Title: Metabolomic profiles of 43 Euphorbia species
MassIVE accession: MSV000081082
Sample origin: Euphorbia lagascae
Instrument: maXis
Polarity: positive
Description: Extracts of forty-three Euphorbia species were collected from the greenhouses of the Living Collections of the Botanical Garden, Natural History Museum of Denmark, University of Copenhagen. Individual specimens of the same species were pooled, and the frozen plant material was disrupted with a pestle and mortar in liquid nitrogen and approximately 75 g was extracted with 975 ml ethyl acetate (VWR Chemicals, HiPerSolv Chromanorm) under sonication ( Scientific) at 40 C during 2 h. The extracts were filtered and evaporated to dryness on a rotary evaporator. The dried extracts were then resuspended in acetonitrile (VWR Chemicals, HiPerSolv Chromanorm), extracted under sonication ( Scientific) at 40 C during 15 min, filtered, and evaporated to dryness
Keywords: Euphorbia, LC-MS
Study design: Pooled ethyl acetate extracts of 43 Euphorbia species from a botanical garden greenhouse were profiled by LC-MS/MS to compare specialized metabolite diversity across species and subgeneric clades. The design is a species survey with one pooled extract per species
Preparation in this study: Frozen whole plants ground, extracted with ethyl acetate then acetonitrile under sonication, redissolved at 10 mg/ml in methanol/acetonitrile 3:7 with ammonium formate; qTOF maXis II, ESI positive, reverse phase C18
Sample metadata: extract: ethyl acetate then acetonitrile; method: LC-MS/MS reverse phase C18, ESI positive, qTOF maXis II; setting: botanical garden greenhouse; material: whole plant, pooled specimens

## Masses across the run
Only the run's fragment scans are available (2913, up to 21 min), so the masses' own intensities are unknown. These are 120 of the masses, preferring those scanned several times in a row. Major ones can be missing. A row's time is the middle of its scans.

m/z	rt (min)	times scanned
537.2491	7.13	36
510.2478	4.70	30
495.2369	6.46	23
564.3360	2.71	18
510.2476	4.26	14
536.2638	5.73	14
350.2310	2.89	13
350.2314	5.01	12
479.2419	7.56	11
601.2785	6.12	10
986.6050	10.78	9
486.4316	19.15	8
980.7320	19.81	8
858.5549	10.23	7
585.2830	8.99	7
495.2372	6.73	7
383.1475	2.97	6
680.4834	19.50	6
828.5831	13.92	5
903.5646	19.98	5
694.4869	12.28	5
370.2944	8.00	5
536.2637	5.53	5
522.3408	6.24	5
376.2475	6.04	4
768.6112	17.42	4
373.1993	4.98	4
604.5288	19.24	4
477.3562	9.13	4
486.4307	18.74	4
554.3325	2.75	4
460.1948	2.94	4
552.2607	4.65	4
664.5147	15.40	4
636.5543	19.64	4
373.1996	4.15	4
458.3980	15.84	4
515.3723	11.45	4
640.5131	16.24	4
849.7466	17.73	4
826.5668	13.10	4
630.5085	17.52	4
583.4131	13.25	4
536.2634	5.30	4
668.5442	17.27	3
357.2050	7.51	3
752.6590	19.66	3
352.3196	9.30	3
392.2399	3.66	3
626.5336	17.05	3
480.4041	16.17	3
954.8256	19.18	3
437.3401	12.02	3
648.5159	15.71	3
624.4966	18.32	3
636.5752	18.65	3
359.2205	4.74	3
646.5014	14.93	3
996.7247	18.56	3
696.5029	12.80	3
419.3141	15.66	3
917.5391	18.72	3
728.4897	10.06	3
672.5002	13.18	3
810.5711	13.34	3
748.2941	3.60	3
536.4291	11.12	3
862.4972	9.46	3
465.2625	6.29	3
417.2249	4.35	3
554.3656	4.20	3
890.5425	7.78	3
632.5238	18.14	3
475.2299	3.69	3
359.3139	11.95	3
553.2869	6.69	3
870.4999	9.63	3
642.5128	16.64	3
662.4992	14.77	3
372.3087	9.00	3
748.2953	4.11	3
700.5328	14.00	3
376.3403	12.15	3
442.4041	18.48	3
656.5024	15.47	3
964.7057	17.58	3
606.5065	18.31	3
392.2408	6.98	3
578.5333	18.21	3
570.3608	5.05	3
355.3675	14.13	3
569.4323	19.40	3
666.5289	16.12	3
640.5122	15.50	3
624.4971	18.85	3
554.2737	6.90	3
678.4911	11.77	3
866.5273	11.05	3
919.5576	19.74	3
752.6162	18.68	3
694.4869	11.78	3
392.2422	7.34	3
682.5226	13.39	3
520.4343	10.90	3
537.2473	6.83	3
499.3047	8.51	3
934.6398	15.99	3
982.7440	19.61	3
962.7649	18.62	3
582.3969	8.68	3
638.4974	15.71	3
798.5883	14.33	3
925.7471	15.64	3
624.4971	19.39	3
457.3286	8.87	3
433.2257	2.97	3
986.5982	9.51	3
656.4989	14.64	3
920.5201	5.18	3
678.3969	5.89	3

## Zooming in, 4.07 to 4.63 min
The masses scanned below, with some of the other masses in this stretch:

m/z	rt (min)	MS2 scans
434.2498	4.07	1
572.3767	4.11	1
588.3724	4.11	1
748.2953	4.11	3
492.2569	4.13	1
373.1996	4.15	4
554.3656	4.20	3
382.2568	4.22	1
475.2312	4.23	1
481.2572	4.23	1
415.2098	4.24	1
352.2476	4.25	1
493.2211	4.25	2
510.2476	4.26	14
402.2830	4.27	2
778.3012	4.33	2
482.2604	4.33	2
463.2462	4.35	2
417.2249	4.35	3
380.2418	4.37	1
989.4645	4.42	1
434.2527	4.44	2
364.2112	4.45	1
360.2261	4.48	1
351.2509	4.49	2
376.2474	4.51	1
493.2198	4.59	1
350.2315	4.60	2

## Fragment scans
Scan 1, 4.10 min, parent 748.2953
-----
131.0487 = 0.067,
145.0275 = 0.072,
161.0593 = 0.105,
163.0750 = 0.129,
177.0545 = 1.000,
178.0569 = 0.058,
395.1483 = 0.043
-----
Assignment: Likely formula C40H42O13 ([M+NH4]+, ion C40H46NO13+).

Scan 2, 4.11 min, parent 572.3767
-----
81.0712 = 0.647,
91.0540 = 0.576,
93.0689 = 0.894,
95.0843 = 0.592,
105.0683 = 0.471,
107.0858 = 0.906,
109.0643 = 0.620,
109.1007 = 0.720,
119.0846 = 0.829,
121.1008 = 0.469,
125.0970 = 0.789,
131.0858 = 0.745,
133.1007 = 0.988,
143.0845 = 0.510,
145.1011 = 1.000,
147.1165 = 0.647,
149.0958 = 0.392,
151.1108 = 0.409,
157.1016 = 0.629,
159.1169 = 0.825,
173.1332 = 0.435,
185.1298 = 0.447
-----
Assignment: Likely formula C30H50O9 ([M+NH4]+, ion C30H54NO9+). Confidence 0.90.
Assigned peaks:
- m/z 151.1108 C10H15O+
- m/z 149.0958 C10H13O+
- m/z 143.0845 C11H11+
- m/z 119.0846 C9H11+
- m/z 109.1007 C8H13+
- m/z 109.0643 C7H9O+
- m/z 105.0683 C8H9+
- m/z 95.0843 C7H11+
- m/z 93.0689 C7H9+
- m/z 91.0540 C7H7+

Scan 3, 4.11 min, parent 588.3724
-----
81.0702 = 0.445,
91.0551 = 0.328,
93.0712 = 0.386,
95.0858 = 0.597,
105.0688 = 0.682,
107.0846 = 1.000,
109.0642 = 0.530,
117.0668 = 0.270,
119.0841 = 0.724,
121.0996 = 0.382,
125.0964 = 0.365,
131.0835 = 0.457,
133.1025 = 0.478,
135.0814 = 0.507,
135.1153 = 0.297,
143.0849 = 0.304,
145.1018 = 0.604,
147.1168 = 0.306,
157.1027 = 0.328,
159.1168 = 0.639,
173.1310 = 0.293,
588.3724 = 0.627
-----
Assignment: Small ions: 173.1310 C13H17+, 143.0849 C11H11+, 119.0841 C9H11+, 109.0642 C7H9O+, 107.0846 C8H11+, 105.0688 C8H9+, 81.0702 C6H9+.

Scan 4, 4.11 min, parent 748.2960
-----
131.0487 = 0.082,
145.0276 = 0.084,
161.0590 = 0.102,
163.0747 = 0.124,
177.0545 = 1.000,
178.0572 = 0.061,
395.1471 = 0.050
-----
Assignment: Likely formula C40H42O13 ([M+NH4]+, ion C40H46NO13+).

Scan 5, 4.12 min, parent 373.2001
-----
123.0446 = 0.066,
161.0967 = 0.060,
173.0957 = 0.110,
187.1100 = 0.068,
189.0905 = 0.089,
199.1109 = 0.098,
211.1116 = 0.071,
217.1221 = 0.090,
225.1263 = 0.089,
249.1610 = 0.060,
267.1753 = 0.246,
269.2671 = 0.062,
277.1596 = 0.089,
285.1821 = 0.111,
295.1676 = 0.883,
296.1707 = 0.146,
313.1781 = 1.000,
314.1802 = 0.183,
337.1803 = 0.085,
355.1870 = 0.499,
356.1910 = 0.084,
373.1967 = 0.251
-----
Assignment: Composition C22H29O5+; not identified further. Confidence 1.00.
Assigned peaks:
- m/z 373.1967 C22H29O5+ precursor
- m/z 355.1870 C22H27O4+
- m/z 313.1781 C20H25O3+
- m/z 295.1676 C20H23O2+
- m/z 285.1821 C19H25O2+
- m/z 249.1610 C19H21+
- m/z 225.1263 C16H17O+
- m/z 199.1109 C14H15O+
- m/z 189.0905 C12H13O2+
- m/z 187.1100 C13H15O+
- m/z 173.0957 C12H13O+

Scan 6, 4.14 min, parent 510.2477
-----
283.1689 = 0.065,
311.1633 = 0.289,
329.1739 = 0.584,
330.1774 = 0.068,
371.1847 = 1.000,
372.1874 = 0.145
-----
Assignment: Composition C29H36NO7+; not identified further. Confidence 0.97.
Assigned peaks:
- m/z 371.1847 C25H25NO2+•
- m/z 329.1739 C20H25O4+
- m/z 311.1633 C20H23O3+

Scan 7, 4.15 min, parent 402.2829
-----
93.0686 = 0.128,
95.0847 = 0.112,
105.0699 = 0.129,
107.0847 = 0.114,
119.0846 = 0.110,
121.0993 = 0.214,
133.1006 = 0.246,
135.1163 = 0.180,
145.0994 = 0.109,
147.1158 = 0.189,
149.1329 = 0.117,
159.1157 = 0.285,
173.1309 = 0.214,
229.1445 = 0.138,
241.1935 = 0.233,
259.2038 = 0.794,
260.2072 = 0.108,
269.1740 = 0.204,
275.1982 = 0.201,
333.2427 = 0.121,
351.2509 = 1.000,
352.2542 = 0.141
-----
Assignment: Likely formula C21H36O6 ([M+NH4]+, ion C21H40NO6+). Confidence 0.98.
Assigned peaks:
- m/z 275.1982 C18H27O2+
- m/z 269.1740 C15H25O4+
- m/z 259.2038 C18H27O+
- m/z 241.1935 C18H25+
- m/z 173.1309 C13H17+
- m/z 159.1157 C12H15+
- m/z 145.0994 C11H13+
- m/z 119.0846 C9H11+
- m/z 107.0847 C8H11+
- m/z 105.0699 C8H9+
- m/z 95.0847 C7H11+
- m/z 93.0686 C7H9+

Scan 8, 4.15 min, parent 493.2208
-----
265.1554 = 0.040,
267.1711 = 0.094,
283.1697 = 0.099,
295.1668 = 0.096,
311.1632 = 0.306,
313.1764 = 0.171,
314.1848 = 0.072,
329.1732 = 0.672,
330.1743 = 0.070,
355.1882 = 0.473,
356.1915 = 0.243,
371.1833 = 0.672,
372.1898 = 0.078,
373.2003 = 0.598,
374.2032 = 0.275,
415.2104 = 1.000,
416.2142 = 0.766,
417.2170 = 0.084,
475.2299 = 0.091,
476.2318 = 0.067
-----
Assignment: Ion formula probably C29H33O7+.

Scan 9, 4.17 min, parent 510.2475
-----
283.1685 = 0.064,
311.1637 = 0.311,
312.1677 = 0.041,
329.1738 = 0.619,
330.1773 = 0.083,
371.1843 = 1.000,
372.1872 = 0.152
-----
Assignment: Composition C29H36NO7+; not identified further. Confidence 0.97.
Assigned peaks:
- m/z 329.1738 C20H25O4+
- m/z 311.1637 C23H21N+•
- m/z 283.1685 C19H23O2+

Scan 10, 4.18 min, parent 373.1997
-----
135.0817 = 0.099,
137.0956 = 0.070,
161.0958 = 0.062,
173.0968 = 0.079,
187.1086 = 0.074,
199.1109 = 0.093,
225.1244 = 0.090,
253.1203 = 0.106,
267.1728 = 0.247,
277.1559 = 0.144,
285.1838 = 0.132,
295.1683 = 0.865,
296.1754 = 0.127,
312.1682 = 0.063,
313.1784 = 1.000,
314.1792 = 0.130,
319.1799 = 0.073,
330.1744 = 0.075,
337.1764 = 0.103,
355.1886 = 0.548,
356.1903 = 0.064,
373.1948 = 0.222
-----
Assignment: Composition C22H29O5+; not identified further. Confidence 1.00.
Assigned peaks:
- m/z 373.1948 C22H29O5+ precursor
- m/z 355.1886 C22H27O4+
- m/z 337.1764 C22H25O3+
- m/z 313.1784 C20H25O3+
- m/z 296.1754 C20H24O2+•
- m/z 295.1683 C20H23O2+
- m/z 285.1838 C19H25O2+
- m/z 277.1559 C20H21O+
- m/z 267.1728 C19H23O+
- m/z 253.1203 C17H17O2+
- m/z 225.1244 C16H17O+
- m/z 199.1109 C14H15O+
- m/z 161.0958 C11H13O+
- m/z 137.0956 C9H13O+

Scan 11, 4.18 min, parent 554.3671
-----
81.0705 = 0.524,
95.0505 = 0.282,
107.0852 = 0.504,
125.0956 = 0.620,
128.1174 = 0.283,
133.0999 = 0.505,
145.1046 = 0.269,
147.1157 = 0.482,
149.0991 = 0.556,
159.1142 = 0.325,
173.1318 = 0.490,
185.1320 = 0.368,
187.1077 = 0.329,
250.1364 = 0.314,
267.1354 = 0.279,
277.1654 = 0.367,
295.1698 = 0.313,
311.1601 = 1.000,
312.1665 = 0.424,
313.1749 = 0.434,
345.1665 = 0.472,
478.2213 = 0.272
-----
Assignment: Ion formula probably C30H52NO8+.

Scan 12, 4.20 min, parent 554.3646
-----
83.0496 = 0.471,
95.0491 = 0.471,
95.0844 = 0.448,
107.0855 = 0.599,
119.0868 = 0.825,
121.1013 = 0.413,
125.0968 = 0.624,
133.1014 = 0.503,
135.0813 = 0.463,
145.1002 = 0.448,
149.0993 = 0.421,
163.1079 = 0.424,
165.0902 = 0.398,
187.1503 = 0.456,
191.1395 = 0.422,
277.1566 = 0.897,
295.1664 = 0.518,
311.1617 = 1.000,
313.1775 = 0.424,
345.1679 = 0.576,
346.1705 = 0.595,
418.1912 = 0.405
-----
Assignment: Ion formula probably C30H52NO8+. This scan alone may not settle the call.

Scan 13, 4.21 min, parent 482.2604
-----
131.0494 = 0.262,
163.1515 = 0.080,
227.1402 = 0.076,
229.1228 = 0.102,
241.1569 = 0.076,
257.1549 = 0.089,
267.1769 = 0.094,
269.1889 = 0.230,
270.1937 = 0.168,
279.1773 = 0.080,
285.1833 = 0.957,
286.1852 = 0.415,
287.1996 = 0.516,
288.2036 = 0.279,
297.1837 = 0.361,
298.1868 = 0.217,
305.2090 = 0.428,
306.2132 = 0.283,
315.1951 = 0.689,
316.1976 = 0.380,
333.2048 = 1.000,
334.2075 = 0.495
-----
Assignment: Unknown.

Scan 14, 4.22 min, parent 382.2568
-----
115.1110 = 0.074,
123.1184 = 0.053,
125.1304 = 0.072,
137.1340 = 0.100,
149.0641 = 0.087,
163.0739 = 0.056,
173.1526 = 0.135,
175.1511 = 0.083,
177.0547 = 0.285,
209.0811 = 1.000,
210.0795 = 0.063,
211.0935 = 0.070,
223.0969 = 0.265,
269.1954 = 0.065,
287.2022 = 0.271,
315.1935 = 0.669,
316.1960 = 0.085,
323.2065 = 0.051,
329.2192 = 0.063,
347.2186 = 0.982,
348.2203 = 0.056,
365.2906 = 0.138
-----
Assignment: Mass differences fit H2O + NH3 to 347.2186. Small ions: 173.1526 C10H21O2+, 115.1110 C7H15O+.

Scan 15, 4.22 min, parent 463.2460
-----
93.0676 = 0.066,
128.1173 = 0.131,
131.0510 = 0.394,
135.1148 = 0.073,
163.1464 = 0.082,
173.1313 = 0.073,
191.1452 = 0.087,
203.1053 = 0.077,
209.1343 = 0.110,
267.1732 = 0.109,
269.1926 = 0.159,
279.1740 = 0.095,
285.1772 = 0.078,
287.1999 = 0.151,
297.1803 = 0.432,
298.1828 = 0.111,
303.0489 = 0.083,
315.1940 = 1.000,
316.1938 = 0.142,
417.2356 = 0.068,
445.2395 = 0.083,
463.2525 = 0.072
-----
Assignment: Tentative formulas, best first: C21H39N2O7S+ 0.14. Small ions: 173.1313 C13H17+, 163.1464 C12H19+.

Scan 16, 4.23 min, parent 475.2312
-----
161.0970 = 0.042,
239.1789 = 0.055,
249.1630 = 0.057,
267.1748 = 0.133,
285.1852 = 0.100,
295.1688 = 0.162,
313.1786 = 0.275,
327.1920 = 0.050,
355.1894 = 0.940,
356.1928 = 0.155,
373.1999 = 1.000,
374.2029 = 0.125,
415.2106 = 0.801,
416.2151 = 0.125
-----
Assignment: Likely formula C26H34O8 ([M+H]+, ion C26H35O8+). Confidence 0.74.
Assigned peaks:
- m/z 415.2106 C24H31O6+
- m/z 373.1999 C22H29O5+
- m/z 355.1894 C22H27O4+
- m/z 327.1920 C21H27O3+
- m/z 313.1786 C20H25O3+
- m/z 249.1630 C19H21+
- m/z 239.1789 C18H23+

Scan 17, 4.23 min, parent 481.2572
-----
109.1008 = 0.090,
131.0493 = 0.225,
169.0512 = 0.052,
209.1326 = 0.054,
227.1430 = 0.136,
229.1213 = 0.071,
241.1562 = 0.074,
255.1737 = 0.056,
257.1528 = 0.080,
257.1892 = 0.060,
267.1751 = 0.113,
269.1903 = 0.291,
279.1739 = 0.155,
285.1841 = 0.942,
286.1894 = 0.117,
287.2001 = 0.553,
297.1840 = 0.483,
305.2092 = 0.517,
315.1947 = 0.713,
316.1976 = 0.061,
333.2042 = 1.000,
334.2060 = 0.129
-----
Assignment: Small ions: 109.1008 C8H13+.

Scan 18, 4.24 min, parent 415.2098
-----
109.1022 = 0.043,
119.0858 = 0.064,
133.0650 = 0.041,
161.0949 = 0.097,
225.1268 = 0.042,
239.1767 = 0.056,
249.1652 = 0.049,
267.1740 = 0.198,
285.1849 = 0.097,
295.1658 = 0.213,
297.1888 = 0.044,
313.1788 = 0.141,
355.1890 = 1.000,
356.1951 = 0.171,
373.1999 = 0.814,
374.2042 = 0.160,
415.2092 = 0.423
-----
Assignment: Ion formula probably C24H31O6+. Confidence 0.56.
Assigned peaks:
- m/z 415.2092 C24H31O6+ precursor
- m/z 373.1999 C22H29O5+
- m/z 355.1890 C22H27O4+
- m/z 313.1788 C20H25O3+
- m/z 295.1658 C20H23O2+
- m/z 239.1767 C18H23+
- m/z 225.1268 C16H17O+
- m/z 161.0949 C11H13O+

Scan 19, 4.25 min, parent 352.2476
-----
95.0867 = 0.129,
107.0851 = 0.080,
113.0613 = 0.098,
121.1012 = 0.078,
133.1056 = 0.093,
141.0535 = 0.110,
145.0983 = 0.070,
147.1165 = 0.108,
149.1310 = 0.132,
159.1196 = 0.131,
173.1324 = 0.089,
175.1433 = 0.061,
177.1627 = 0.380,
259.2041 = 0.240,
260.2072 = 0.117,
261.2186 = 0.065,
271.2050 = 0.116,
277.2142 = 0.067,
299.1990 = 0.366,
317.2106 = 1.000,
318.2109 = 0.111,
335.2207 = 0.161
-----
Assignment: Composition C20H34NO4+; not identified further. Confidence 0.91.
Assigned peaks:
- m/z 335.2207 C20H31O4+
- m/z 299.1990 C20H27O2+
- m/z 277.2142 C18H29O2+
- m/z 271.2050 C19H27O+
- m/z 261.2186 C18H29O+
- m/z 259.2041 C18H27O+
- m/z 177.1627 C13H21+
- m/z 141.0535 C7H9O3+
- m/z 107.0851 C8H11+

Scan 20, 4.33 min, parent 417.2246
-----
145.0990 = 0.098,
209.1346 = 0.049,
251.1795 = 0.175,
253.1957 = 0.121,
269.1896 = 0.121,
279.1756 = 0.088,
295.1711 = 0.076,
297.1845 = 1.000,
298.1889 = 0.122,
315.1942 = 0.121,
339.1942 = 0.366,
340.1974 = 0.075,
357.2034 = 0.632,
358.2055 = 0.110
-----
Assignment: Likely formula C24H32O6 ([M+H]+, ion C24H33O6+).

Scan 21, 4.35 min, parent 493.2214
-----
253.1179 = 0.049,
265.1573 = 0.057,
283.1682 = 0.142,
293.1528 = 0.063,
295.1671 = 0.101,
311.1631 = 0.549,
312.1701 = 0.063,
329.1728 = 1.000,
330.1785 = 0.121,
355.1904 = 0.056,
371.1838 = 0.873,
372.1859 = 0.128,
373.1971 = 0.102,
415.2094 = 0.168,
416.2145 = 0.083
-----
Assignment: Likely formula C29H32O7 ([M+H]+, ion C29H33O7+). Confidence 0.78.
Ranked candidates for C29H32O7 [M+H]+:
- Anthoptilide D, CC(=O)OC1C(=O)C=C(C)C2CC3=C(C)C(=O)OC3C=C(C)CCC(OC(=O)c3ccccc3)C21C 0.17
- none of these 0.83
Assigned peaks:
- m/z 373.1971 C22H29O5+
- m/z 371.1838 C22H27O5+
- m/z 329.1728 C20H25O4+
- m/z 311.1631 C20H23O3+
- m/z 295.1671 C20H23O2+
- m/z 293.1528 C20H21O2+
- m/z 283.1682 C19H23O2+
- m/z 265.1573 C19H21O+

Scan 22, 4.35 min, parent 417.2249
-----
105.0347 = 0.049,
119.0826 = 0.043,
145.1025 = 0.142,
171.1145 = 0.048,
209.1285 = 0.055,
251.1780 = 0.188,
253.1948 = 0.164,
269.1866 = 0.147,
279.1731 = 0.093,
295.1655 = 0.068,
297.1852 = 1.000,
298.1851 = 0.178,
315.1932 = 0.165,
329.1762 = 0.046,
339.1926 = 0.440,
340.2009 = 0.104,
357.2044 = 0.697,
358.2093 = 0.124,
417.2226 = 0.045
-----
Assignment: Likely formula C24H32O6 ([M+H]+, ion C24H33O6+). Confidence 0.79.
Ranked candidates for C24H32O6 [M+H]+:
- C=C1CC23CC1CCC2C1(C)CCC(OC(C)=O)C2(C)C(=O)OC(C3OC(C)=O)C12 0.10
- none of these 0.90
Assigned peaks:
- m/z 417.2226 C24H33O6+ precursor
- m/z 357.2044 C22H29O4+
- m/z 340.2009 C22H28O3+•
- m/z 339.1926 C22H27O3+
- m/z 315.1932 C20H27O3+
- m/z 295.1655 C20H23O2+
- m/z 279.1731 C20H23O+
- m/z 269.1866 C19H25O+
- m/z 251.1780 C19H23+

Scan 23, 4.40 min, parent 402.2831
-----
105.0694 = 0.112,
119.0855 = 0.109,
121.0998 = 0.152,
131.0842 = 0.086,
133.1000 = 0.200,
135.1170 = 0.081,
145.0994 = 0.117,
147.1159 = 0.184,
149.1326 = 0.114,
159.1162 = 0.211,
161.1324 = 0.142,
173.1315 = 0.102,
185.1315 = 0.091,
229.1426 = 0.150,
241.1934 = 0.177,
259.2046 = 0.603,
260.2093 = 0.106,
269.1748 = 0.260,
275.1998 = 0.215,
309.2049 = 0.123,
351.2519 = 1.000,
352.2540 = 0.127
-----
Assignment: Composition C21H40NO6+; not identified further. Confidence 0.99.
Assigned peaks:
- m/z 309.2049 C18H29O4+
- m/z 275.1998 C18H27O2+
- m/z 269.1748 C18H23NO+•
- m/z 259.2046 C18H27O+
- m/z 241.1934 C18H25+
- m/z 229.1426 C12H21O4+
- m/z 185.1315 C14H17+
- m/z 173.1315 C13H17+
- m/z 159.1162 C12H15+
- m/z 145.0994 C11H13+
- m/z 131.0842 C10H11+
- m/z 119.0855 C9H11+
- m/z 105.0694 C8H9+

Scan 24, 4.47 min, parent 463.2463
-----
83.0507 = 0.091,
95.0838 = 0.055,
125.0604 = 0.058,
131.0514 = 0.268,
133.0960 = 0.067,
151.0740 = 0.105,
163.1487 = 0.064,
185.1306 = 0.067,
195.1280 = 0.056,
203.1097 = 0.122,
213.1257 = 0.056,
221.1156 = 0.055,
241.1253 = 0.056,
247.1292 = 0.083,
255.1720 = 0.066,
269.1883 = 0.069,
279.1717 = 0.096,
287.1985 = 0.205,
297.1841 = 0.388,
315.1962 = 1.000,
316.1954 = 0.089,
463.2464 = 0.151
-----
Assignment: Ion formula probably C29H35O5+.

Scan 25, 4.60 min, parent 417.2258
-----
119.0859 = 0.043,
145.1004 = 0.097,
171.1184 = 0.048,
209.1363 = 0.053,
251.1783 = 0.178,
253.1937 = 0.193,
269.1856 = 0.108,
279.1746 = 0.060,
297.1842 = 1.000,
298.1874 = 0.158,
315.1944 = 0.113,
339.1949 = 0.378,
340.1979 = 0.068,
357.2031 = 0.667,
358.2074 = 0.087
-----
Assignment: Likely formula C24H32O6 ([M+H]+, ion C24H33O6+). Confidence 0.80.
Ranked candidates for C24H32O6 [M+H]+:
- C=C1CC23CC1CCC2C1(C)CCC(OC(C)=O)C2(C)C(=O)OC(C3OC(C)=O)C12 0.10
- none of these 0.90
Assigned peaks:
- m/z 357.2031 C22H29O4+
- m/z 315.1944 C20H27O3+
- m/z 297.1842 C20H25O2+
- m/z 253.1937 C19H25+
- m/z 251.1783 C19H23+
- m/z 209.1363 C9H21O5+
- m/z 145.1004 C11H13+

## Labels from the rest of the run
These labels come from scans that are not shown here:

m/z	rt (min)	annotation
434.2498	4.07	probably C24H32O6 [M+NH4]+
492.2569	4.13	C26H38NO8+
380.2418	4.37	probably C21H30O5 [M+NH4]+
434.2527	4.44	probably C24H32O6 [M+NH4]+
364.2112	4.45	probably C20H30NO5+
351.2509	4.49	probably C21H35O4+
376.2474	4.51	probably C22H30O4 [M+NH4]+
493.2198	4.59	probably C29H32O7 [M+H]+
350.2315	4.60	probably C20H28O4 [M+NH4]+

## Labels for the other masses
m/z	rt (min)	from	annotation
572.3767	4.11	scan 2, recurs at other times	probably C30H50O9 [M+NH4]+ (perhaps background, or a peak's tail)
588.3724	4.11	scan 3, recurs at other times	unlabelled (perhaps background, or a peak's tail)
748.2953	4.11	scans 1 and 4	probably C40H42O13 [M+NH4]+
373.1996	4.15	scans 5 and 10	C22H29O5+
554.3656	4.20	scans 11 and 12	tentatively C30H52NO8+
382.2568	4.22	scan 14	unlabelled
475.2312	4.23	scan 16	probably C26H34O8 [M+H]+
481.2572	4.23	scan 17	unlabelled
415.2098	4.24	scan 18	tentatively C24H31O6+
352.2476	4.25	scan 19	C20H34NO4+
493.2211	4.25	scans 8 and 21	probably C29H32O7 [M+H]+
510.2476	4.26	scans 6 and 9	C29H36NO7+
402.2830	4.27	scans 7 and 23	probably C21H36O6 [M+NH4]+
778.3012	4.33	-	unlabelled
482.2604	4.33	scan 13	unlabelled
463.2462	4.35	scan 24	tentatively C29H35O5+
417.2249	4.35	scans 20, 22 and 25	probably C24H32O6 [M+H]+
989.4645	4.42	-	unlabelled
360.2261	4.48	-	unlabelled